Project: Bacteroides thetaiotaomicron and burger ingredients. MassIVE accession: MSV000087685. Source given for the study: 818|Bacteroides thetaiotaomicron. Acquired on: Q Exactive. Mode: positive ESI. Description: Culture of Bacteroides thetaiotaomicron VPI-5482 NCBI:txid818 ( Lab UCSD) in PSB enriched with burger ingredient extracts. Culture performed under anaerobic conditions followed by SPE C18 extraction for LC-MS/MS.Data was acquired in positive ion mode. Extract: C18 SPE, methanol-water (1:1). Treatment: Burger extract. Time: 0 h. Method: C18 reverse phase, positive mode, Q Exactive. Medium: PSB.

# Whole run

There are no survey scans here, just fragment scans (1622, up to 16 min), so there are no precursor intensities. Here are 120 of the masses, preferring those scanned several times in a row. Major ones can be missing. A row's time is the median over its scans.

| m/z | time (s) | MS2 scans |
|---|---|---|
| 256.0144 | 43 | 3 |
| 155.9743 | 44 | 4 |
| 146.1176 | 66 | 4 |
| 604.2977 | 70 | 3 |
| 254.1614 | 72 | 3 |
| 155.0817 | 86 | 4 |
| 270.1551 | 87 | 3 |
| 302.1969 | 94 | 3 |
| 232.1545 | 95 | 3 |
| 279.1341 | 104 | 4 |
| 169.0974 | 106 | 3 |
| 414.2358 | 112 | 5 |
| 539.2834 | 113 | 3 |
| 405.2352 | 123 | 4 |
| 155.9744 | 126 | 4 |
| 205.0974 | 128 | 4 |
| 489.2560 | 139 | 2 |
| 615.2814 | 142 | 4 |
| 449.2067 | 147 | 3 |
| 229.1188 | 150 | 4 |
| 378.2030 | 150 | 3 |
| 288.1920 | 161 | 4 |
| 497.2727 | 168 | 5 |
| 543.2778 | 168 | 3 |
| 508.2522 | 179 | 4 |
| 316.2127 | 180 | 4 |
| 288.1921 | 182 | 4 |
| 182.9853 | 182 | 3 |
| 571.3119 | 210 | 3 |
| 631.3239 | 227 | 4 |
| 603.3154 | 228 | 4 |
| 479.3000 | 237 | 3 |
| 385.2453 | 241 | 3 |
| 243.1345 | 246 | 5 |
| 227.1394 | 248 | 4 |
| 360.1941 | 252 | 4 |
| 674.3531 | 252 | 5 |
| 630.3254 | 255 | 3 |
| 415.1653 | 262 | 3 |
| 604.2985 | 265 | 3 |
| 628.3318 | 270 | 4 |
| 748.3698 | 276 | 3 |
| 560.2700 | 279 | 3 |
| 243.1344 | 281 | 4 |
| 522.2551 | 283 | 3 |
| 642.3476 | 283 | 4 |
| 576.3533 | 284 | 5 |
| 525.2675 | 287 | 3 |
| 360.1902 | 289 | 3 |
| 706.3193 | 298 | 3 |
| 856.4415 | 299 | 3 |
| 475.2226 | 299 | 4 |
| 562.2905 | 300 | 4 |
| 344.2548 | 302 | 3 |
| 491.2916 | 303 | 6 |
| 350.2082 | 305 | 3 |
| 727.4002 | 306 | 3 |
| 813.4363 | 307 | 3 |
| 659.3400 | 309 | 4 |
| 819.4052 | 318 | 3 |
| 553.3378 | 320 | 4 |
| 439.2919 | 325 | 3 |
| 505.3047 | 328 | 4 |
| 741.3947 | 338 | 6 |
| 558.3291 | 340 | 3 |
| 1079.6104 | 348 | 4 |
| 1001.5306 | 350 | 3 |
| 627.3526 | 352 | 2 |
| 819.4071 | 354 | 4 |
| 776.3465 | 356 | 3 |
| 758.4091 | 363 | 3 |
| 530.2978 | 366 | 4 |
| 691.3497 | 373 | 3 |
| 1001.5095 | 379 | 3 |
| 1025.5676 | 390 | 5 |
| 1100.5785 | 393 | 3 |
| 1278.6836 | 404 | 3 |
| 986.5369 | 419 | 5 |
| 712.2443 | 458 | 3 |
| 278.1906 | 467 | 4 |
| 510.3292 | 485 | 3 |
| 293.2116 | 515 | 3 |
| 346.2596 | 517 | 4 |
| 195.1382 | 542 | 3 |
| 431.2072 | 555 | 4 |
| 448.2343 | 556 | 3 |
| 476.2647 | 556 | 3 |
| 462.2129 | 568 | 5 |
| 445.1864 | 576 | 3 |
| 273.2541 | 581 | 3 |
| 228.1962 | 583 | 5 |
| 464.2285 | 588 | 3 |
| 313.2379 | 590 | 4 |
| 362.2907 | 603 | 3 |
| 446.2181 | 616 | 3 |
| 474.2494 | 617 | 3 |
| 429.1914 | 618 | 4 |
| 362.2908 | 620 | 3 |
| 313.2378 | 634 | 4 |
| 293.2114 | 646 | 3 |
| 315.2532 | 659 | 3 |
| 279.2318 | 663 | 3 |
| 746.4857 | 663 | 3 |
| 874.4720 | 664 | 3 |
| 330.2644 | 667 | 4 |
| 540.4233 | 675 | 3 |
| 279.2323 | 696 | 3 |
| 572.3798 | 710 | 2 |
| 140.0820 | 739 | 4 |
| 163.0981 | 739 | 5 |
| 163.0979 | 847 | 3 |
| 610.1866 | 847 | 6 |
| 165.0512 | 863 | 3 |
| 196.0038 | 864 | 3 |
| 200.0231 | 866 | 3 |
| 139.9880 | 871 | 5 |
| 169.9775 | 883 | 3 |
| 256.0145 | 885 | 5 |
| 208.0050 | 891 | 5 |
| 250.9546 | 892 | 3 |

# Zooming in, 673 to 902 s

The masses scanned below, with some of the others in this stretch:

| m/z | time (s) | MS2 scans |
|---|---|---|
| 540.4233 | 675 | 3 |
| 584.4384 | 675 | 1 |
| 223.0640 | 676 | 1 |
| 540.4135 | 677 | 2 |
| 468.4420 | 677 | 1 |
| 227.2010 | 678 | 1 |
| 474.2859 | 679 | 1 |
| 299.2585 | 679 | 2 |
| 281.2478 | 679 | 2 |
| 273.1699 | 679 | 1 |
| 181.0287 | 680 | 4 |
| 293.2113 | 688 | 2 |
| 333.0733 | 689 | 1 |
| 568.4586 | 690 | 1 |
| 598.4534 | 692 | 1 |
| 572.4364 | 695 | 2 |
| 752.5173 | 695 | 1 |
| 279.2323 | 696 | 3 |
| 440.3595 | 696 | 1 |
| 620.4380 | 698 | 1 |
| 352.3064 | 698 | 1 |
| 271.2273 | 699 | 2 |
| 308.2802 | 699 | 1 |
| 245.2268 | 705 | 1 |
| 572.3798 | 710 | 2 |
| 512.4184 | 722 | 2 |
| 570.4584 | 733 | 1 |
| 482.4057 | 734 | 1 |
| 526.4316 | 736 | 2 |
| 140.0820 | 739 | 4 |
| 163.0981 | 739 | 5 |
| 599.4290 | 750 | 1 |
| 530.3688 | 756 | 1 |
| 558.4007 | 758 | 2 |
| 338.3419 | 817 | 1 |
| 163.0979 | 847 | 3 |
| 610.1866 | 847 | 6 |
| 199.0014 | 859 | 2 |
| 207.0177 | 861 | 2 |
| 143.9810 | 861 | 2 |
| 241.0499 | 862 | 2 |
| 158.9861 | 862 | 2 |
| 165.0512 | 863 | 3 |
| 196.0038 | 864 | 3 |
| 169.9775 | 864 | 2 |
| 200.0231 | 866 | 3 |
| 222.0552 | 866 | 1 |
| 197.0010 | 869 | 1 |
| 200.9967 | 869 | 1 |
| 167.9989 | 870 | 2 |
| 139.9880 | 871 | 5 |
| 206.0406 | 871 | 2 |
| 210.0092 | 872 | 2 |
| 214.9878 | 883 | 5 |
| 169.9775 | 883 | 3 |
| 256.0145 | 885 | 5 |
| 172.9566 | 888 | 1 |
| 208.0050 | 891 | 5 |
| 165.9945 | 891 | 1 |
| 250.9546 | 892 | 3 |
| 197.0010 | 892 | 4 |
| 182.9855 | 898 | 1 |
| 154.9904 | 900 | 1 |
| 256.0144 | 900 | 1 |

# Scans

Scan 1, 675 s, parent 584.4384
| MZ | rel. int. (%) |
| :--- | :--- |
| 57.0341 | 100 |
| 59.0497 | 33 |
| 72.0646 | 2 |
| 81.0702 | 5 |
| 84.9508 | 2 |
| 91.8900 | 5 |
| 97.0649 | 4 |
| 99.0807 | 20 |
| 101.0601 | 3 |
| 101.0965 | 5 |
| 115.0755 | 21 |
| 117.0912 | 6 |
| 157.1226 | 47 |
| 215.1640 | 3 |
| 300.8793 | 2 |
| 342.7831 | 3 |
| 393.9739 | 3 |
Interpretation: Likely formula C29H58O10 ([M+NH4]+, ion C29H62NO10+). Class: Organooxygen compounds.
Peak formulas, by exact mass: 157.1226 C9H17O2+; 117.0912 C6H13O2+; 115.0755 C6H11O2+; 101.0965 C6H13O+; 99.0807 C6H11O+; 97.0649 C6H9O+; 81.0702 C6H9+; 59.0497 C3H7O+; 57.0341 C3H5O+
Structure candidates for C29H58O10 [M+NH4]+, most likely first: C=COC(C)COC(C)COC(C)COC(C)COC(C)COC(C)COC(C)COC(C)COC(C)CO, p=0.14; C=COCC(C)OCC(C)OCC(C)OCC(C)OCC(C)OCC(C)OCC(C)OCC(C)OCC(C)O (in silico), p=0.03; none of these, p=0.83

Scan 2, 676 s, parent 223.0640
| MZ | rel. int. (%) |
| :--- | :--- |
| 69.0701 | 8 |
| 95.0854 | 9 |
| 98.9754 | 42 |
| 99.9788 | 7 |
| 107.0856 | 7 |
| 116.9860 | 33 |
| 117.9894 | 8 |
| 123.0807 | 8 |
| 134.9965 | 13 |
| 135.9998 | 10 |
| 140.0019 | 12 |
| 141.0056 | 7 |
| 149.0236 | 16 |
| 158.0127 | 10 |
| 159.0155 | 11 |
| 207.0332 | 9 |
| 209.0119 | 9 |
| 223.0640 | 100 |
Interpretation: Fragments with one fitting formula: 107.0856 C8H11+, 95.0854 C7H11+, 69.0701 C5H9+. No confident formula. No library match.

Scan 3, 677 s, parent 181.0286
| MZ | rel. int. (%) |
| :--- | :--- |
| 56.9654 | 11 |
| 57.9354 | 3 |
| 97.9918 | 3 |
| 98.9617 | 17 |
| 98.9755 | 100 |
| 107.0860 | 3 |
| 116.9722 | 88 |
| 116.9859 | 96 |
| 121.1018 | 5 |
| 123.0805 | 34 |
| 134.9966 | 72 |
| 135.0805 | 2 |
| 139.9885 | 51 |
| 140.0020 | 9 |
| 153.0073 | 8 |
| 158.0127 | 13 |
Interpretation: Reads as inorganic or metal-containing ion.

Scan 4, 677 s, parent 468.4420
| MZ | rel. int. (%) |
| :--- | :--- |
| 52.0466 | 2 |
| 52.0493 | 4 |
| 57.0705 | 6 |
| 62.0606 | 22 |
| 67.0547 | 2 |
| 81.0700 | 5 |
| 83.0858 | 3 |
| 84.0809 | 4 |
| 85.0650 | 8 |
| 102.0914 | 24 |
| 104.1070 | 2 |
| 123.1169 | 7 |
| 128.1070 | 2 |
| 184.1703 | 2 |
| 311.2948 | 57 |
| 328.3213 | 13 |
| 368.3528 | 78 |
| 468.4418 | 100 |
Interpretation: [M+H]+ of C29H57NO3; probably CCCCCCCCCCCCCCCCCC(=O)OCCN1C(C)(C)CC(O)CC1(C)C or a near isomer.
Peak formulas, by exact mass: 468.4418 precursor; 368.3528 C23H46NO2+ (loss of C6H12O); 328.3213 C20H42NO2+ (loss of C9H16O); 311.2948 C20H39O2+ (loss of C9H19NO); 123.1169 C9H15+; 102.0914 C5H12NO+; 85.0650 C5H9O+; 84.0809 C5H10N+; 81.0700 C6H9+; 62.0606 C2H8NO+; 57.0705 C4H9+

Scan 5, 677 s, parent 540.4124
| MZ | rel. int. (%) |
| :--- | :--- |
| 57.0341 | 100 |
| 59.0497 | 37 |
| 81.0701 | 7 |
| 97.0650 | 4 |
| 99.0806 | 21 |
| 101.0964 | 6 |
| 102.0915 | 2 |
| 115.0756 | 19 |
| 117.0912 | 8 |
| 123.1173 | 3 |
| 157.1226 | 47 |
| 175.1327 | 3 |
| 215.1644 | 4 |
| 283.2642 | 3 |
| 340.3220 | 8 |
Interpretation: Likely formula C27H54O9 ([M+NH4]+, ion C27H58NO9+).
Peak formulas, by exact mass: 157.1226 C9H17O2+; 117.0912 C6H13O2+; 115.0756 C6H11O2+; 101.0964 C6H13O+; 99.0806 C6H11O+; 81.0701 C6H9+; 59.0497 C3H7O+; 57.0341 C3H5O+
Structure candidates for C27H54O9 [M+NH4]+, most likely first: C=CCOCC(C)OCC(C)OCC(C)OCC(C)OCC(C)OCC(C)OCC(C)OCC(C)O (in silico), p=0.19; C=CCOC(C)COC(C)COC(C)COC(C)COC(C)COC(C)COC(C)COC(C)CO (in silico), p=0.03; none of these, p=0.78

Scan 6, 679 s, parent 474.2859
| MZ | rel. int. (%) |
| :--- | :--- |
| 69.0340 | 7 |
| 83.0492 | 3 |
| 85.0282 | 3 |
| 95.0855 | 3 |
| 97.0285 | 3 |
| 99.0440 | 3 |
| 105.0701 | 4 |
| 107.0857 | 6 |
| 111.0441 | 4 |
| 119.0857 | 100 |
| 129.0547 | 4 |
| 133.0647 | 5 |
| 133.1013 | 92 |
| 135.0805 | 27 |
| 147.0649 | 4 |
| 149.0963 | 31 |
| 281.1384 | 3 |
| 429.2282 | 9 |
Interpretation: Best ion formula, uncertain: C27H40NO6+.
Peak formulas, by exact mass: 429.2282 C25H33O6+ (loss of C2H7N); 149.0963 C10H13O+; 147.0649 C6H11O4+; 135.0805 C9H11O+; 133.1013 C10H13+; 133.0647 C9H9O+; 129.0547 C6H9O3+; 119.0857 C9H11+; 107.0857 C8H11+; 69.0340 C4H5O+

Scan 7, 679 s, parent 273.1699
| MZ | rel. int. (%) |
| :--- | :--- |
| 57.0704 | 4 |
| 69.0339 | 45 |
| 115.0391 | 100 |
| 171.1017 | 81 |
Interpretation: Tentatively dibutyl oxolane-2,5-dicarboxylate, CCCCOC(=O)C1CCC(C(=O)OCCCC)O1 (C14H24O5, [M+H]+).
Peak formulas, by exact mass: 171.1017 C9H15O3+ (loss of C5H10O2); 115.0391 C5H7O3+ (loss of C9H18O2); 69.0339 C4H5O+; 57.0704 C4H9+
Structure candidates for C14H24O5 [M+H]+, most likely first: dibutyl oxolane-2,5-dicarboxylate, CCCCOC(=O)C1CCC(C(=O)OCCCC)O1, p=0.55; bis(2-methylpropyl) oxolane-2,5-dicarboxylate, CC(C)COC(=O)C1CCC(C(=O)OCC(C)C)O1, p=0.06; none of these, p=0.39

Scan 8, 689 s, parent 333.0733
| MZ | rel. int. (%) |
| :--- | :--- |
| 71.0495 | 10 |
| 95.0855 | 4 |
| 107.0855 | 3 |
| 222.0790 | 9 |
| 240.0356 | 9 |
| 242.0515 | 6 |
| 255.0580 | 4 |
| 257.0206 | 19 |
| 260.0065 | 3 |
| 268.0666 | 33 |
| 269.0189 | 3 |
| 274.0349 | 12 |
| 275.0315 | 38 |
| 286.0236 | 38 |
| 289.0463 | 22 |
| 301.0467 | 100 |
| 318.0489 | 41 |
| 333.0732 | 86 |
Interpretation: Best ion formula, uncertain: C16H17N2O2S2+.
Peak formulas, by exact mass: 333.0732 precursor; 318.0489 C15H14N2O2S2+•; 301.0467 C15H13N2OS2+ (loss of CH4O); 289.0463 C14H13N2OS2+ (loss of C2H4O); 286.0236 C14H10N2OS2+•; 275.0315 C13H11N2OS2+ (loss of C3H6O); 274.0349 C14H12NOS2+ (loss of C2H5NO); 268.0666 C15H12N2OS+•; 257.0206 C13H9N2S2+ (loss of C3H8O2); 255.0580 C14H11N2OS+ (loss of C2H6OS); 71.0495 C4H7O+

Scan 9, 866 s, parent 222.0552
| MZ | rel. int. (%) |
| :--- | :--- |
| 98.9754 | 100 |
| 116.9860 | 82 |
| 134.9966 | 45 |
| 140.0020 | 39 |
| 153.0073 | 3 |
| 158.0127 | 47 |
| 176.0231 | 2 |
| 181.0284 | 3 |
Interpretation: Reads as calcium adduct ion (CaC8H12N3O2+).

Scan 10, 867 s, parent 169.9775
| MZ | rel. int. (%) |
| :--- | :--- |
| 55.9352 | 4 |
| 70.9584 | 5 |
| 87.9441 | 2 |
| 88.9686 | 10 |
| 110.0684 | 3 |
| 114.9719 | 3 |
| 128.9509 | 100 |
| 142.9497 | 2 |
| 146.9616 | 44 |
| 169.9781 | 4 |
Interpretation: Reads as inorganic or metal-containing ion.

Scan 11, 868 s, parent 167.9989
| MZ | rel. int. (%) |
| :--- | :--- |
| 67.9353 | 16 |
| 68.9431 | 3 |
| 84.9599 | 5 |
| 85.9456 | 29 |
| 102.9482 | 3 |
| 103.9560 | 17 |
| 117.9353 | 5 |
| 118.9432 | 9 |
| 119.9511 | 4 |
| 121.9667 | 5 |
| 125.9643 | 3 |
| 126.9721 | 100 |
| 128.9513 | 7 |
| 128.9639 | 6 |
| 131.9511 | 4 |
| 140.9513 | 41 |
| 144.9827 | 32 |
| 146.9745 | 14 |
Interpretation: Reads as inorganic or metal-containing ion.

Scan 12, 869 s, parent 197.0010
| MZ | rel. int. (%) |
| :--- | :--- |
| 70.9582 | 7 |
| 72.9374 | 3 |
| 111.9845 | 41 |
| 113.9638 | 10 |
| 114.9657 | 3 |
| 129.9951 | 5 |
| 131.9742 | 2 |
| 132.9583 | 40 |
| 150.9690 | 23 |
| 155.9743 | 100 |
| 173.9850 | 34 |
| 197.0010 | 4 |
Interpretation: Reads as inorganic or metal-containing ion.

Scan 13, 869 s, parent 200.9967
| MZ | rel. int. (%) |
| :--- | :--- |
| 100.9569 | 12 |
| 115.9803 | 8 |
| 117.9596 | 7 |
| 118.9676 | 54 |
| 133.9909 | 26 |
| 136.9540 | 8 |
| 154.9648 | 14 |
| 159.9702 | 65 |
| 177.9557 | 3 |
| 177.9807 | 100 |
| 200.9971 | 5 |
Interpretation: Reads as inorganic or metal-containing ion.

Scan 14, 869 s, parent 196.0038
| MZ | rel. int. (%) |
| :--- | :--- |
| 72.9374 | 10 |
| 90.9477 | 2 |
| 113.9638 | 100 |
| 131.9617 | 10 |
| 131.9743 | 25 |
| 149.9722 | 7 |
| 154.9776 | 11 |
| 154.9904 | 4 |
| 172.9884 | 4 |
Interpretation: Reads as inorganic or metal-containing ion.

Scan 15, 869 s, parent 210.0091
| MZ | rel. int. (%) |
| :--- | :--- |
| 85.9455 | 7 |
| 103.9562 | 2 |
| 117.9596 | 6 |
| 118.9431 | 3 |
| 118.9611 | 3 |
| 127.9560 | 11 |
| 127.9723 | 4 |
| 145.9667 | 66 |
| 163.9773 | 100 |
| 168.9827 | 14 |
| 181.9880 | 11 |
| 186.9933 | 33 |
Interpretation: Reads as inorganic or metal-containing ion.

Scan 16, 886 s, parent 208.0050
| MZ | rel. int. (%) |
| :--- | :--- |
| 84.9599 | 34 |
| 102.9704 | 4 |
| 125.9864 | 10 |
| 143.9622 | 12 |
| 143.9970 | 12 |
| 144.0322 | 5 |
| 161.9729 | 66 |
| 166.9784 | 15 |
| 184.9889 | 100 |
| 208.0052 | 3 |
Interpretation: Reads as inorganic or metal-containing ion.

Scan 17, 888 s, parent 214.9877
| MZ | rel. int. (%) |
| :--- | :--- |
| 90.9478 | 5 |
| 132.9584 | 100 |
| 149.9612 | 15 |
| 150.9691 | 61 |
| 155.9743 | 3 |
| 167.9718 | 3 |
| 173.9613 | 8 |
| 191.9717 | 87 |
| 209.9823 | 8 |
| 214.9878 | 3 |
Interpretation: Reads as inorganic or metal-containing ion.

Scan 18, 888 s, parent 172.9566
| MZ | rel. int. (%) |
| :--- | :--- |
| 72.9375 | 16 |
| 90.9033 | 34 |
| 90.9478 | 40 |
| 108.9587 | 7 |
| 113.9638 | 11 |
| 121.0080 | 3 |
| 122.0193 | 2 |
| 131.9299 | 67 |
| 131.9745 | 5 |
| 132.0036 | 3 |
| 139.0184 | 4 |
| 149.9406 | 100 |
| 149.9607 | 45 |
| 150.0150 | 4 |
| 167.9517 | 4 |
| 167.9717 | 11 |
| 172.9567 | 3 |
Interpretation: Reads as inorganic or metal-containing ion.

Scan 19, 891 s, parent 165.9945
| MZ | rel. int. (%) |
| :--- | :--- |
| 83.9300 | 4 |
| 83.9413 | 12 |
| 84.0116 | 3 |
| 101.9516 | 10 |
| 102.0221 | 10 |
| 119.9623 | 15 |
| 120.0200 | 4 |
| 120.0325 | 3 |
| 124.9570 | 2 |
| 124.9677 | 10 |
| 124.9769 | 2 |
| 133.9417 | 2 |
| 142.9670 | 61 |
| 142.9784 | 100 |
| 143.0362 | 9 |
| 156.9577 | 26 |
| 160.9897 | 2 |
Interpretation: Reads as inorganic or metal-containing ion.

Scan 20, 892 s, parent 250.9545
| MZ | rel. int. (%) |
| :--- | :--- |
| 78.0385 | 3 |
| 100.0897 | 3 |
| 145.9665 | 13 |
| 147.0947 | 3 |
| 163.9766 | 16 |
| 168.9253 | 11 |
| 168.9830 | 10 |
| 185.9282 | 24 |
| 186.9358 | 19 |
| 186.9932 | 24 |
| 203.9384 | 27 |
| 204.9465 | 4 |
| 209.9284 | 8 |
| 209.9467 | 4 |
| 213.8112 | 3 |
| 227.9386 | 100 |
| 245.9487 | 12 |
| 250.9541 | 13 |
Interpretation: Reads as inorganic or metal-containing ion.

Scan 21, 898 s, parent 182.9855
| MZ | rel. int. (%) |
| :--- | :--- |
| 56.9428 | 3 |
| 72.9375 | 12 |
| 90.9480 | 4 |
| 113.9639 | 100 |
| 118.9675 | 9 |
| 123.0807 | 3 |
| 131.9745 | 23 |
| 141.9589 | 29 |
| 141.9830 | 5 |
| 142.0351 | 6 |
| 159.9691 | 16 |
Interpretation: Reads as inorganic or metal-containing ion.

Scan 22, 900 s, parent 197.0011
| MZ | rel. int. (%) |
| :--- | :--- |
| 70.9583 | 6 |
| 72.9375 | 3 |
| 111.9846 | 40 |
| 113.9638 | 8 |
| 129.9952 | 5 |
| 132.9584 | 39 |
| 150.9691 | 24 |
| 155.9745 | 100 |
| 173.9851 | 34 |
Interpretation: Reads as inorganic or metal-containing ion.

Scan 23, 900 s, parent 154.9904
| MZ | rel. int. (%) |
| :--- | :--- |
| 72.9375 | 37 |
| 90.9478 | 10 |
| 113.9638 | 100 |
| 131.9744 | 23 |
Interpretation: Reads as inorganic or metal-containing ion.

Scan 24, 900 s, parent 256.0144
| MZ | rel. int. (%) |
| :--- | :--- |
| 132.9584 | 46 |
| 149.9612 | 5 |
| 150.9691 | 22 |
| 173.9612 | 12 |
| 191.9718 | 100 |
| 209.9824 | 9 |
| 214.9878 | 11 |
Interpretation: Reads as inorganic or metal-containing ion.

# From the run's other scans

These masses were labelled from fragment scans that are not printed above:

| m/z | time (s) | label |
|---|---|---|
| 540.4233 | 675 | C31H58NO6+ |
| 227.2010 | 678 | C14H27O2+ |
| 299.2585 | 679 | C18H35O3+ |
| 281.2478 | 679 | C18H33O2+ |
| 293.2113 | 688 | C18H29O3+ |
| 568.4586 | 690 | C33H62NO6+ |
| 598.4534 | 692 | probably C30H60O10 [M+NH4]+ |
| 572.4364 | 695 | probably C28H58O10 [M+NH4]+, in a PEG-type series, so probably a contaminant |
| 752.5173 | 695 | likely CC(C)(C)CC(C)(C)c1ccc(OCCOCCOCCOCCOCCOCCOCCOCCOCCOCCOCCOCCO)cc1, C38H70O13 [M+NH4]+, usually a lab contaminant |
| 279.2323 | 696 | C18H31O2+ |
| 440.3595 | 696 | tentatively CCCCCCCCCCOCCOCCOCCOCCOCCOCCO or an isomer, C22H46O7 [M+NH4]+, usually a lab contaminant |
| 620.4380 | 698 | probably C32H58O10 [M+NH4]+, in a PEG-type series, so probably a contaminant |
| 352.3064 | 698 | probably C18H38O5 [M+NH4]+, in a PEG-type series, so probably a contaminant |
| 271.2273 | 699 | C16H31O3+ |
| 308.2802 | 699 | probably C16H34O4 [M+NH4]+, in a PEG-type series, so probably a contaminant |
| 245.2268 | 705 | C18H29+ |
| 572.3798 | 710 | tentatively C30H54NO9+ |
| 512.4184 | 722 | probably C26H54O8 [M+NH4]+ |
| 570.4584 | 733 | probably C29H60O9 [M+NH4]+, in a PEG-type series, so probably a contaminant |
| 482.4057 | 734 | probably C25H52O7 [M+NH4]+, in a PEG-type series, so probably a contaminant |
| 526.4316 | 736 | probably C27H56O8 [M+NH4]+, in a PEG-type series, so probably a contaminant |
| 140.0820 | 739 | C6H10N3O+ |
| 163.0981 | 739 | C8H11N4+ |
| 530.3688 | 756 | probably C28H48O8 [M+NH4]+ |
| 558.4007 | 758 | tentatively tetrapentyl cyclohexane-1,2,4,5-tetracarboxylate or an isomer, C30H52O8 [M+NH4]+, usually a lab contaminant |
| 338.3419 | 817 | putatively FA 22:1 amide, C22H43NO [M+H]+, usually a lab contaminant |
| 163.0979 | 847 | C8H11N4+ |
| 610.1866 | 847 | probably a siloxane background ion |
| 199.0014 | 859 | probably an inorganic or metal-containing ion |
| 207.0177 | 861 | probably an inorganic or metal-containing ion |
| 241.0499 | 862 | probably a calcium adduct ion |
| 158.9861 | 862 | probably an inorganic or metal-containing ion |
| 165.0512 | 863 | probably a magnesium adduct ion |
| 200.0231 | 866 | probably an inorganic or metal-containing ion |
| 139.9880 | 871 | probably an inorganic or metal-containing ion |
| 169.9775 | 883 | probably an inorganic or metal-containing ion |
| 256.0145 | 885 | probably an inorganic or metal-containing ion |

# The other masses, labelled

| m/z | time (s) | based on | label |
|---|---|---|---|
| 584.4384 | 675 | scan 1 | probably C29H58O10 [M+NH4]+ |
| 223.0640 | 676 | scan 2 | unknown |
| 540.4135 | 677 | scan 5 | probably C27H54O9 [M+NH4]+ |
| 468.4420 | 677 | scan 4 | likely CCCCCCCCCCCCCCCCCC(=O)OCCN1C(C)(C)CC(O)CC1(C)C or an isomer, C29H57NO3 [M+H]+, usually a lab contaminant |
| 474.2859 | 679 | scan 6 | tentatively C27H40NO6+ |
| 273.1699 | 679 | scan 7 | tentatively dibutyl oxolane-2,5-dicarboxylate, C14H24O5 [M+H]+ |
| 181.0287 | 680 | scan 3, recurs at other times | probably an inorganic or metal-containing ion (perhaps background, or a peak's tail) |
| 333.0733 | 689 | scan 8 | tentatively C16H17N2O2S2+ |
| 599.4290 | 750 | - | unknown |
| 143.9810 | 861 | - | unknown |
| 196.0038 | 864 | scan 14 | probably an inorganic or metal-containing ion |
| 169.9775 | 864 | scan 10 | probably an inorganic or metal-containing ion |
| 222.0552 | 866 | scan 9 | probably a calcium adduct ion |
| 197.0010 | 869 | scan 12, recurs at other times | probably an inorganic or metal-containing ion (perhaps background, or a peak's tail) |
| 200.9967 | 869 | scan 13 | probably an inorganic or metal-containing ion |
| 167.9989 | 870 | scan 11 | probably an inorganic or metal-containing ion |
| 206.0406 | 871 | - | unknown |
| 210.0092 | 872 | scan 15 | probably an inorganic or metal-containing ion |
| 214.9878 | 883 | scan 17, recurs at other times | probably an inorganic or metal-containing ion (perhaps background, or a peak's tail) |
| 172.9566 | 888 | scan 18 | probably an inorganic or metal-containing ion |
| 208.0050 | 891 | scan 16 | probably an inorganic or metal-containing ion |
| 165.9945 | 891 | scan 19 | probably an inorganic or metal-containing ion |
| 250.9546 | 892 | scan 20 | probably an inorganic or metal-containing ion |
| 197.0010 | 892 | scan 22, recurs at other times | probably an inorganic or metal-containing ion (perhaps background, or a peak's tail) |
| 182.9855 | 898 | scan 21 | probably an inorganic or metal-containing ion |
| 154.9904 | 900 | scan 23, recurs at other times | probably an inorganic or metal-containing ion (perhaps background, or a peak's tail) |
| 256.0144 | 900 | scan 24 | probably an inorganic or metal-containing ion |